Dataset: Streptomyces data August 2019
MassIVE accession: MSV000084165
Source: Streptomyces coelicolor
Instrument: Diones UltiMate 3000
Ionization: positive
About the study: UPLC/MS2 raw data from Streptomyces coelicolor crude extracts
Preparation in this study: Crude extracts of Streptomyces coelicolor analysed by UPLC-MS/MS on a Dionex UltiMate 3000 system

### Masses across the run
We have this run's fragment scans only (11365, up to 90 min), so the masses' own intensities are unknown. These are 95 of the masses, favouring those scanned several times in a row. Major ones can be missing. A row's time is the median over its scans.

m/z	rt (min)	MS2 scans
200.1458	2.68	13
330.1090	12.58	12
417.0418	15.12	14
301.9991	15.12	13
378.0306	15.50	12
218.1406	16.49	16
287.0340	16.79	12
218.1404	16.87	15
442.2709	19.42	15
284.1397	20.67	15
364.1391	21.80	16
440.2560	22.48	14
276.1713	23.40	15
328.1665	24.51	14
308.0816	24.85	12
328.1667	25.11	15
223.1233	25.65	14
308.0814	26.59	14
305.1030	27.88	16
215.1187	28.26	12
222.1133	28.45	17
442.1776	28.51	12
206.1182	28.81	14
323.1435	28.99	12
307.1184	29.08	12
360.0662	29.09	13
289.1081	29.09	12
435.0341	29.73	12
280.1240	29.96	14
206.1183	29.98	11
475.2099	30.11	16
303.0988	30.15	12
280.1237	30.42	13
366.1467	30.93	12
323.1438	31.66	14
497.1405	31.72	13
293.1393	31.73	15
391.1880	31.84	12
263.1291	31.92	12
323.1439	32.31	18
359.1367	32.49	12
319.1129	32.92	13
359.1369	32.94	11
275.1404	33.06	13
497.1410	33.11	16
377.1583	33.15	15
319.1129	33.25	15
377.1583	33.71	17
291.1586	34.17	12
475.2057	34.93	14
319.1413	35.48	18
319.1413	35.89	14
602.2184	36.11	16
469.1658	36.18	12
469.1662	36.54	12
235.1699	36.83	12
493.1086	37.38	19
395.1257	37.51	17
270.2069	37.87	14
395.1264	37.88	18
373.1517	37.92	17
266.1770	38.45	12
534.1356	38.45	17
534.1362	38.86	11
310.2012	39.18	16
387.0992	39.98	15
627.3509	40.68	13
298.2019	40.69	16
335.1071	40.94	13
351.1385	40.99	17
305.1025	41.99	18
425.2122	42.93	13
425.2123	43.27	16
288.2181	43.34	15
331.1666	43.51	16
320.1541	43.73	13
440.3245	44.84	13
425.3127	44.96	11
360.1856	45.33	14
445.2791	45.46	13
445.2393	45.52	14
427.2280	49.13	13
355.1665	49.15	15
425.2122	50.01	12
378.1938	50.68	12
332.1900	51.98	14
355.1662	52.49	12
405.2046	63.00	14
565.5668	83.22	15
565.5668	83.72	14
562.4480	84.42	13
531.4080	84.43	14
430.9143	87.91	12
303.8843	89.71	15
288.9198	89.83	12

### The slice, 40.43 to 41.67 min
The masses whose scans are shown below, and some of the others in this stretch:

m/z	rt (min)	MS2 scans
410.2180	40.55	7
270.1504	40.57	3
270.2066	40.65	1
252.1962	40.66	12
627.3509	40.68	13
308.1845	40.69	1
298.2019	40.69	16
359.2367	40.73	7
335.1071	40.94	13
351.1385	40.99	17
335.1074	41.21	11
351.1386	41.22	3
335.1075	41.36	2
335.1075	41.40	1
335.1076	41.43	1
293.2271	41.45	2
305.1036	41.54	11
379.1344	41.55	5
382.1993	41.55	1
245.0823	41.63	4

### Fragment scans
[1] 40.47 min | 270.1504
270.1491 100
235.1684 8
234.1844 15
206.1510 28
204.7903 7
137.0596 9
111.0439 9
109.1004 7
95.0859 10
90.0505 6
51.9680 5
C12H25NNaO2S+; most likely C12H25NO2S as [M+Na]+. No structure assigned. This ion alone may not settle the call. Confidence 0.90.
Assigned peaks:
  m/z 270.1491 C12H25NNaO2S+ precursor
  m/z 206.1510 C11H21NNaO+ loss of CH4OS
  m/z 111.0439 C6H7O2+
  m/z 109.1004 C8H13+
  m/z 95.0859 C7H11+

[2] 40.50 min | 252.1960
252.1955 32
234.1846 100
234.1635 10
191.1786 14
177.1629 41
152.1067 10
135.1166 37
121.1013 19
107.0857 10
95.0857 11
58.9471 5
The ion is C15H26NO2+. Confidence 1.00.
Assigned peaks:
  m/z 252.1955 C15H26NO2+ precursor
  m/z 234.1846 C15H24NO+ loss of H2O
  m/z 191.1786 C14H23+ loss of CH3NO2
  m/z 177.1629 C13H21+ loss of C2H5NO2
  m/z 152.1067 C9H14NO+
  m/z 135.1166 C10H15+
  m/z 121.1013 C9H13+
  m/z 107.0857 C8H11+
  m/z 95.0857 C7H11+

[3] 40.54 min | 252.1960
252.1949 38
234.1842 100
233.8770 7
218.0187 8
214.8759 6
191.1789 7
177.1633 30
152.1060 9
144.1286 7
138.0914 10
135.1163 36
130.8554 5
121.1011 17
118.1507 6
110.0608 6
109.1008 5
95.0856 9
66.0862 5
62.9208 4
The ion is C15H26NO2+. Confidence 1.00.
Assigned peaks:
  m/z 252.1949 C15H26NO2+ precursor
  m/z 234.1842 C15H24NO+ loss of H2O
  m/z 191.1789 C14H23+ loss of CH3NO2
  m/z 177.1633 C13H21+ loss of C2H5NO2
  m/z 152.1060 C9H14NO+
  m/z 138.0914 C8H12NO+
  m/z 135.1163 C10H15+
  m/z 121.1011 C9H13+
  m/z 110.0608 C6H8NO+
  m/z 109.1008 C8H13+
  m/z 95.0856 C7H11+

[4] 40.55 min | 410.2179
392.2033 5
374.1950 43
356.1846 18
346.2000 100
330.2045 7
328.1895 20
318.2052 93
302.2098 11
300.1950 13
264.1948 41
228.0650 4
C21H32NO7+; most likely C21H31NO7 as [M+H]+. No structure assigned. Confidence 0.89.
Assigned peaks:
  m/z 392.2033 C21H30NO6+ loss of H2O
  m/z 374.1950 C21H28NO5+ loss of 2 H2O
  m/z 356.1846 C21H26NO4+ loss of 3 H2O
  m/z 346.2000 C20H28NO4+ loss of CH2O2 + H2O
  m/z 330.2045 C20H28NO3+ loss of CH4O4
  m/z 328.1895 C20H26NO3+
  m/z 318.2052 C19H28NO3+ loss of C2H4O4
  m/z 302.2098 C19H28NO2+
  m/z 300.1950 C19H26NO2+
  m/z 264.1948 C16H26NO2+

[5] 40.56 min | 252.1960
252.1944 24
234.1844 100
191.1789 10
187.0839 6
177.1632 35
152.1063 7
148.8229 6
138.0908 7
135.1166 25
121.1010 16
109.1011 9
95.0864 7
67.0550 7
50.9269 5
The ion is C15H26NO2+. Confidence 1.00.
Assigned peaks:
  m/z 252.1944 C15H26NO2+ precursor
  m/z 234.1844 C15H24NO+ loss of H2O
  m/z 191.1789 C14H23+ loss of CH3NO2
  m/z 177.1632 C13H21+ loss of C2H5NO2
  m/z 152.1063 C9H14NO+
  m/z 138.0908 C8H12NO+
  m/z 135.1166 C10H15+
  m/z 121.1010 C9H13+
  m/z 109.1011 C8H13+
  m/z 95.0864 C7H11+
  m/z 67.0550 C5H7+

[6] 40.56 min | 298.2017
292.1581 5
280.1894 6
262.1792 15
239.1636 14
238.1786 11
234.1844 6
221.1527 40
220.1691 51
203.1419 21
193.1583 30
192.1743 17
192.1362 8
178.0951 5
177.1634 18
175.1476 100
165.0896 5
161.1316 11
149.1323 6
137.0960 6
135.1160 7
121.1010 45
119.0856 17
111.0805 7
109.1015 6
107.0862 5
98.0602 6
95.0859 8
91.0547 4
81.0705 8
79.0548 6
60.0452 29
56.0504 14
C16H28NO4+; most likely C16H27NO4 as [M+H]+. No structure assigned. Confidence 0.87.
Assigned peaks:
  m/z 280.1894 C16H26NO3+ loss of H2O
  m/z 262.1792 C16H24NO2+ loss of 2 H2O
  m/z 239.1636 C14H23O3+ loss of C2H5NO
  m/z 238.1786 C14H24NO2+ loss of C2H4O2
  m/z 234.1844 C15H24NO+ loss of CH2O2 + H2O
  m/z 221.1527 C14H21O2+ loss of C2H7NO2
  m/z 220.1691 C14H22NO+ loss of C2H6O3
  m/z 203.1419 C14H19O+
  m/z 193.1583 C13H21O+
  m/z 192.1743 C13H22N+
  m/z 177.1634 C13H21+
  m/z 175.1476 C13H19+
  m/z 165.0896 C10H13O2+
  m/z 161.1316 C12H17+
  m/z 149.1323 C11H17+
  m/z 137.0960 C9H13O+
  m/z 135.1160 C10H15+
  m/z 121.1010 C9H13+
  m/z 119.0856 C9H11+
  m/z 111.0805 C7H11O+
  m/z 109.1015 C8H13+
  m/z 107.0862 C8H11+
  m/z 98.0602 C5H8NO+
  m/z 95.0859 C7H11+
  m/z 91.0547 C7H7+
  m/z 81.0705 C6H9+
  m/z 79.0548 C6H7+
  m/z 60.0452 C2H6NO+
  m/z 56.0504 C3H6N+

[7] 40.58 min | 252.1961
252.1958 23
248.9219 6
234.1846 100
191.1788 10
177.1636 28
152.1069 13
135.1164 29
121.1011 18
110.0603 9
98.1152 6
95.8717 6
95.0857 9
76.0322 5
The ion is C15H26NO2+. Confidence 1.00.
Assigned peaks:
  m/z 252.1958 C15H26NO2+ precursor
  m/z 234.1846 C15H24NO+ loss of H2O
  m/z 191.1788 C14H23+ loss of CH3NO2
  m/z 177.1636 C13H21+ loss of C2H5NO2
  m/z 152.1069 C9H14NO+
  m/z 135.1164 C10H15+
  m/z 121.1011 C9H13+
  m/z 110.0603 C6H8NO+
  m/z 95.0857 C7H11+

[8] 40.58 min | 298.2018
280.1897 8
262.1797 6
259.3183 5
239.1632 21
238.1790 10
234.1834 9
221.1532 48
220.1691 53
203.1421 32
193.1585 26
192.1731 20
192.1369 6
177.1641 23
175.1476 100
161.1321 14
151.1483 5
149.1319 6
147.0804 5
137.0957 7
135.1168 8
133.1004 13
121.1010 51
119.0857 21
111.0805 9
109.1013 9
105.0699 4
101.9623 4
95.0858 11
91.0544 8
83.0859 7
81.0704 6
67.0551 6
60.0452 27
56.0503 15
C16H28NO4+; most likely C16H27NO4 as [M+H]+. No structure assigned. Confidence 0.87.
Assigned peaks:
  m/z 280.1897 C16H26NO3+ loss of H2O
  m/z 262.1797 C16H24NO2+ loss of 2 H2O
  m/z 239.1632 C14H23O3+ loss of C2H5NO
  m/z 238.1790 C14H24NO2+ loss of C2H4O2
  m/z 234.1834 C15H24NO+ loss of CH2O2 + H2O
  m/z 221.1532 C14H21O2+ loss of C2H7NO2
  m/z 220.1691 C14H22NO+ loss of C2H6O3
  m/z 203.1421 C14H19O+
  m/z 193.1585 C13H21O+
  m/z 192.1731 C13H22N+
  m/z 192.1369 C12H18NO+
  m/z 177.1641 C13H21+
  m/z 175.1476 C13H19+
  m/z 161.1321 C12H17+
  m/z 151.1483 C11H19+
  m/z 149.1319 C11H17+
  m/z 147.0804 C10H11O+
  m/z 137.0957 C9H13O+
  m/z 135.1168 C10H15+
  m/z 133.1004 C10H13+
  m/z 121.1010 C9H13+
  m/z 119.0857 C9H11+
  m/z 111.0805 C7H11O+
  m/z 109.1013 C8H13+
  m/z 105.0699 C8H9+
  m/z 95.0858 C7H11+
  m/z 91.0544 C7H7+
  m/z 83.0859 C6H11+
  m/z 81.0704 C6H9+
  m/z 67.0551 C5H7+
  m/z 60.0452 C2H6NO+
  m/z 56.0503 C3H6N+

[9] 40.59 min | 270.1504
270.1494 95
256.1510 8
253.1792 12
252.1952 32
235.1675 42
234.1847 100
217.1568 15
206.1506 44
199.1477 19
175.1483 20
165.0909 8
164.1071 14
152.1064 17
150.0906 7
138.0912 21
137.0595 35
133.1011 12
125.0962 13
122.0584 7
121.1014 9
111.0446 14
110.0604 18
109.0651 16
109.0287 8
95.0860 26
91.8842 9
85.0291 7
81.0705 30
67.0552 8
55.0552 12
The ion is C12H25NNaO2S+. This ion alone may not settle the call.

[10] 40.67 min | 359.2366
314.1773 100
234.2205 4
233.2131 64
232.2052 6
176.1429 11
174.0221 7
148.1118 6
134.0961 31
Candidate ion formulas, none certain: C18H35N2O3S+, score 0.25. Neutral losses: C2H7N to 314.1773.

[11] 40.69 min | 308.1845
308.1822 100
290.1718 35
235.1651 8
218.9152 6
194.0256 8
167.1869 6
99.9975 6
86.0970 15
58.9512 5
The ion is C15H27NNaO4+. This ion alone may not settle the call. Confidence 0.91.
Assigned peaks:
  m/z 308.1822 C15H27NNaO4+ precursor
  m/z 290.1718 C15H25NNaO3+ loss of H2O
  m/z 235.1651 C13H24NaO2+ loss of C2H3NO2
  m/z 86.0970 C5H12N+

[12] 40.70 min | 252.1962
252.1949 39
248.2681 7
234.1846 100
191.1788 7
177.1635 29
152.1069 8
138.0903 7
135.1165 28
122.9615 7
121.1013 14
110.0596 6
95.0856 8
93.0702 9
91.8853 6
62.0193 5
The ion is C15H26NO2+. Confidence 1.00.
Assigned peaks:
  m/z 252.1949 C15H26NO2+ precursor
  m/z 234.1846 C15H24NO+ loss of H2O
  m/z 191.1788 C14H23+ loss of CH3NO2
  m/z 177.1635 C13H21+ loss of C2H5NO2
  m/z 152.1069 C9H14NO+
  m/z 138.0903 C8H12NO+
  m/z 135.1165 C10H15+
  m/z 121.1013 C9H13+
  m/z 110.0596 C6H8NO+
  m/z 95.0856 C7H11+
  m/z 93.0702 C7H9+

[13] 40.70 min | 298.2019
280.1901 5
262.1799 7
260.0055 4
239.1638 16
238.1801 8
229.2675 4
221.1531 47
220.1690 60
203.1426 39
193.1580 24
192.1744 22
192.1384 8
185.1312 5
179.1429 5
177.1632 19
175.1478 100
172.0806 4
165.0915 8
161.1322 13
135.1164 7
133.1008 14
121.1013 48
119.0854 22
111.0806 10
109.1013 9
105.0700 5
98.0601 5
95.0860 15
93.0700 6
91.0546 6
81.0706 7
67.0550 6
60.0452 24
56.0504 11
C16H28NO4+; most likely C16H27NO4 as [M+H]+. No structure assigned. Confidence 0.87.
Assigned peaks:
  m/z 280.1901 C16H26NO3+ loss of H2O
  m/z 262.1799 C16H24NO2+ loss of 2 H2O
  m/z 239.1638 C14H23O3+ loss of C2H5NO
  m/z 238.1801 C14H24NO2+ loss of C2H4O2
  m/z 221.1531 C14H21O2+ loss of C2H7NO2
  m/z 220.1690 C14H22NO+ loss of C2H6O3
  m/z 203.1426 C14H19O+
  m/z 193.1580 C13H21O+
  m/z 192.1744 C13H22N+
  m/z 192.1384 C12H18NO+
  m/z 185.1312 C14H17+
  m/z 179.1429 C12H19O+
  m/z 177.1632 C13H21+
  m/z 175.1478 C13H19+
  m/z 165.0915 C10H13O2+
  m/z 161.1322 C12H17+
  m/z 135.1164 C10H15+
  m/z 133.1008 C10H13+
  m/z 121.1013 C9H13+
  m/z 119.0854 C9H11+
  m/z 111.0806 C7H11O+
  m/z 109.1013 C8H13+
  m/z 105.0700 C8H9+
  m/z 98.0601 C5H8NO+
  m/z 95.0860 C7H11+
  m/z 93.0700 C7H9+
  m/z 91.0546 C7H7+
  m/z 81.0706 C6H9+
  m/z 67.0550 C5H7+
  m/z 60.0452 C2H6NO+
  m/z 56.0504 C3H6N+

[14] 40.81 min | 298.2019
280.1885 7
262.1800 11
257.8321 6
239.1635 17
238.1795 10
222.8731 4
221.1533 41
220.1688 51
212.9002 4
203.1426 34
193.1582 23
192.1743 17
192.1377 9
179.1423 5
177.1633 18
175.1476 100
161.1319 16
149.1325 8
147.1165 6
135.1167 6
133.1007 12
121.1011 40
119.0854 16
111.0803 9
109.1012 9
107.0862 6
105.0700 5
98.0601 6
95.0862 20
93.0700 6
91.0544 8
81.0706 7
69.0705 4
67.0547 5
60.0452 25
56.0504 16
C16H28NO4+; most likely C16H27NO4 as [M+H]+. No structure assigned. Confidence 0.87.
Assigned peaks:
  m/z 280.1885 C16H26NO3+ loss of H2O
  m/z 262.1800 C16H24NO2+ loss of 2 H2O
  m/z 239.1635 C14H23O3+ loss of C2H5NO
  m/z 238.1795 C14H24NO2+ loss of C2H4O2
  m/z 221.1533 C14H21O2+ loss of C2H7NO2
  m/z 220.1688 C14H22NO+ loss of C2H6O3
  m/z 203.1426 C14H19O+
  m/z 193.1582 C13H21O+
  m/z 192.1743 C13H22N+
  m/z 192.1377 C12H18NO+
  m/z 179.1423 C12H19O+
  m/z 177.1633 C13H21+
  m/z 175.1476 C13H19+
  m/z 161.1319 C12H17+
  m/z 149.1325 C11H17+
  m/z 147.1165 C11H15+
  m/z 135.1167 C10H15+
  m/z 133.1007 C10H13+
  m/z 121.1011 C9H13+
  m/z 119.0854 C9H11+
  m/z 111.0803 C7H11O+
  m/z 109.1012 C8H13+
  m/z 107.0862 C8H11+
  m/z 105.0700 C8H9+
  m/z 98.0601 C5H8NO+
  m/z 95.0862 C7H11+
  m/z 93.0700 C7H9+
  m/z 91.0544 C7H7+
  m/z 81.0706 C6H9+
  m/z 69.0705 C5H9+
  m/z 67.0547 C5H7+
  m/z 60.0452 C2H6NO+
  m/z 56.0504 C3H6N+

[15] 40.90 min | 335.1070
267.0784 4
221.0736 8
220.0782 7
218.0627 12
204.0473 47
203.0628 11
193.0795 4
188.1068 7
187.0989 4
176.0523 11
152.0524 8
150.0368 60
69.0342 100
The ion is C16H19N2O4S+. Confidence 0.94.
Assigned peaks:
  m/z 221.0736 C11H13N2OS+
  m/z 220.0782 C12H14NOS+
  m/z 218.0627 C12H12NOS+
  m/z 204.0473 C11H10NOS+
  m/z 203.0628 C11H11N2S+
  m/z 193.0795 C10H13N2S+
  m/z 188.1068 C12H14NO+
  m/z 176.0523 C10H10NS+
  m/z 152.0524 C8H10NS+
  m/z 150.0368 C8H8NS+
  m/z 69.0342 C4H5O+

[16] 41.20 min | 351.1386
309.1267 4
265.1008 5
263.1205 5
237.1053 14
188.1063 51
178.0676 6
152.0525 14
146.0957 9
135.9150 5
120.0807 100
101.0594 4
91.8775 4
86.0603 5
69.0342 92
C17H23N2O4S+; most likely C17H22N2O4S as [M+H]+. No structure assigned. Confidence 0.92. Class: Carboxylic acids and derivatives.
Assigned peaks:
  m/z 309.1267 C15H21N2O3S+ loss of C2H2O
  m/z 265.1008 C13H17N2O2S+ loss of C4H6O2
  m/z 263.1205 C14H19N2OS+ loss of C3H4O3
  m/z 237.1053 C12H17N2OS+
  m/z 188.1063 C12H14NO+
  m/z 178.0676 C10H12NS+
  m/z 152.0525 C8H10NS+
  m/z 146.0957 C10H12N+
  m/z 120.0807 C8H10N+
  m/z 101.0594 C5H9O2+
  m/z 86.0603 C4H8NO+
  m/z 69.0342 C4H5O+

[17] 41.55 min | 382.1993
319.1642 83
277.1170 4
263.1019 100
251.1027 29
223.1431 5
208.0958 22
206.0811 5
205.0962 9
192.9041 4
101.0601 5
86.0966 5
Candidate ion formulas, none certain: C16H33NO7P+, score 0.39; C18H28N3O6+, score 0.12. Fragments with one fitting formula: 86.0966 C5H12N+.

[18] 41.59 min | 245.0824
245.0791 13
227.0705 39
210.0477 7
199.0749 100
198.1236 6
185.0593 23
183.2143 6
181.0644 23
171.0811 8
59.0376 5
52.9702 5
The ion is C14H13O4+. Confidence 1.00.
Assigned peaks:
  m/z 245.0791 C14H13O4+ precursor
  m/z 227.0705 C14H11O3+ loss of H2O
  m/z 199.0749 C13H11O2+ loss of CH2O2
  m/z 185.0593 C12H9O2+ loss of C2H4O2
  m/z 181.0644 C13H9O+ loss of CH2O2 + H2O
  m/z 171.0811 C12H11O+ loss of C2H2O3

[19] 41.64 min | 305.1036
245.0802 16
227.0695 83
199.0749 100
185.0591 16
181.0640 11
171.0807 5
C16H17O6+; most likely C16H16O6 as [M+H]+. No structure assigned. Confidence 0.85.
Assigned peaks:
  m/z 245.0802 C14H13O4+ loss of C2H4O2
  m/z 227.0695 C14H11O3+ loss of C2H6O3
  m/z 199.0749 C13H11O2+
  m/z 185.0591 C12H9O2+
  m/z 181.0640 C13H9O+
  m/z 171.0807 C12H11O+

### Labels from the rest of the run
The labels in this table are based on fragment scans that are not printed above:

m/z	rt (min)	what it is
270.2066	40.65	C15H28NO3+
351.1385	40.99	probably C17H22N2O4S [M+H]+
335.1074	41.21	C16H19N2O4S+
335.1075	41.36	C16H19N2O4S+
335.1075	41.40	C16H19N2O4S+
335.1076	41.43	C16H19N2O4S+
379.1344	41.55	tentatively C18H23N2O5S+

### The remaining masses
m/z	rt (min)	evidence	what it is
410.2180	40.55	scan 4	probably C21H31NO7 [M+H]+
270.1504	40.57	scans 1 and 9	probably C12H25NO2S [M+Na]+
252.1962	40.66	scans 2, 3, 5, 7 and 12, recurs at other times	C15H26NO2+ (perhaps background, or a peak's tail)
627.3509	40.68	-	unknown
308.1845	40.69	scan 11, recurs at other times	probably C15H27NNaO4+ (perhaps background, or a peak's tail)
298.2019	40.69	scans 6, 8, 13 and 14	probably C16H27NO4 [M+H]+
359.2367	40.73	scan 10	unknown
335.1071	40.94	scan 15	C16H19N2O4S+
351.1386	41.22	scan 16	probably C17H22N2O4S [M+H]+
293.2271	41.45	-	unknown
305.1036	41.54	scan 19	probably C16H16O6 [M+H]+
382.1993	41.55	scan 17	unknown
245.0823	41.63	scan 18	C14H13O4+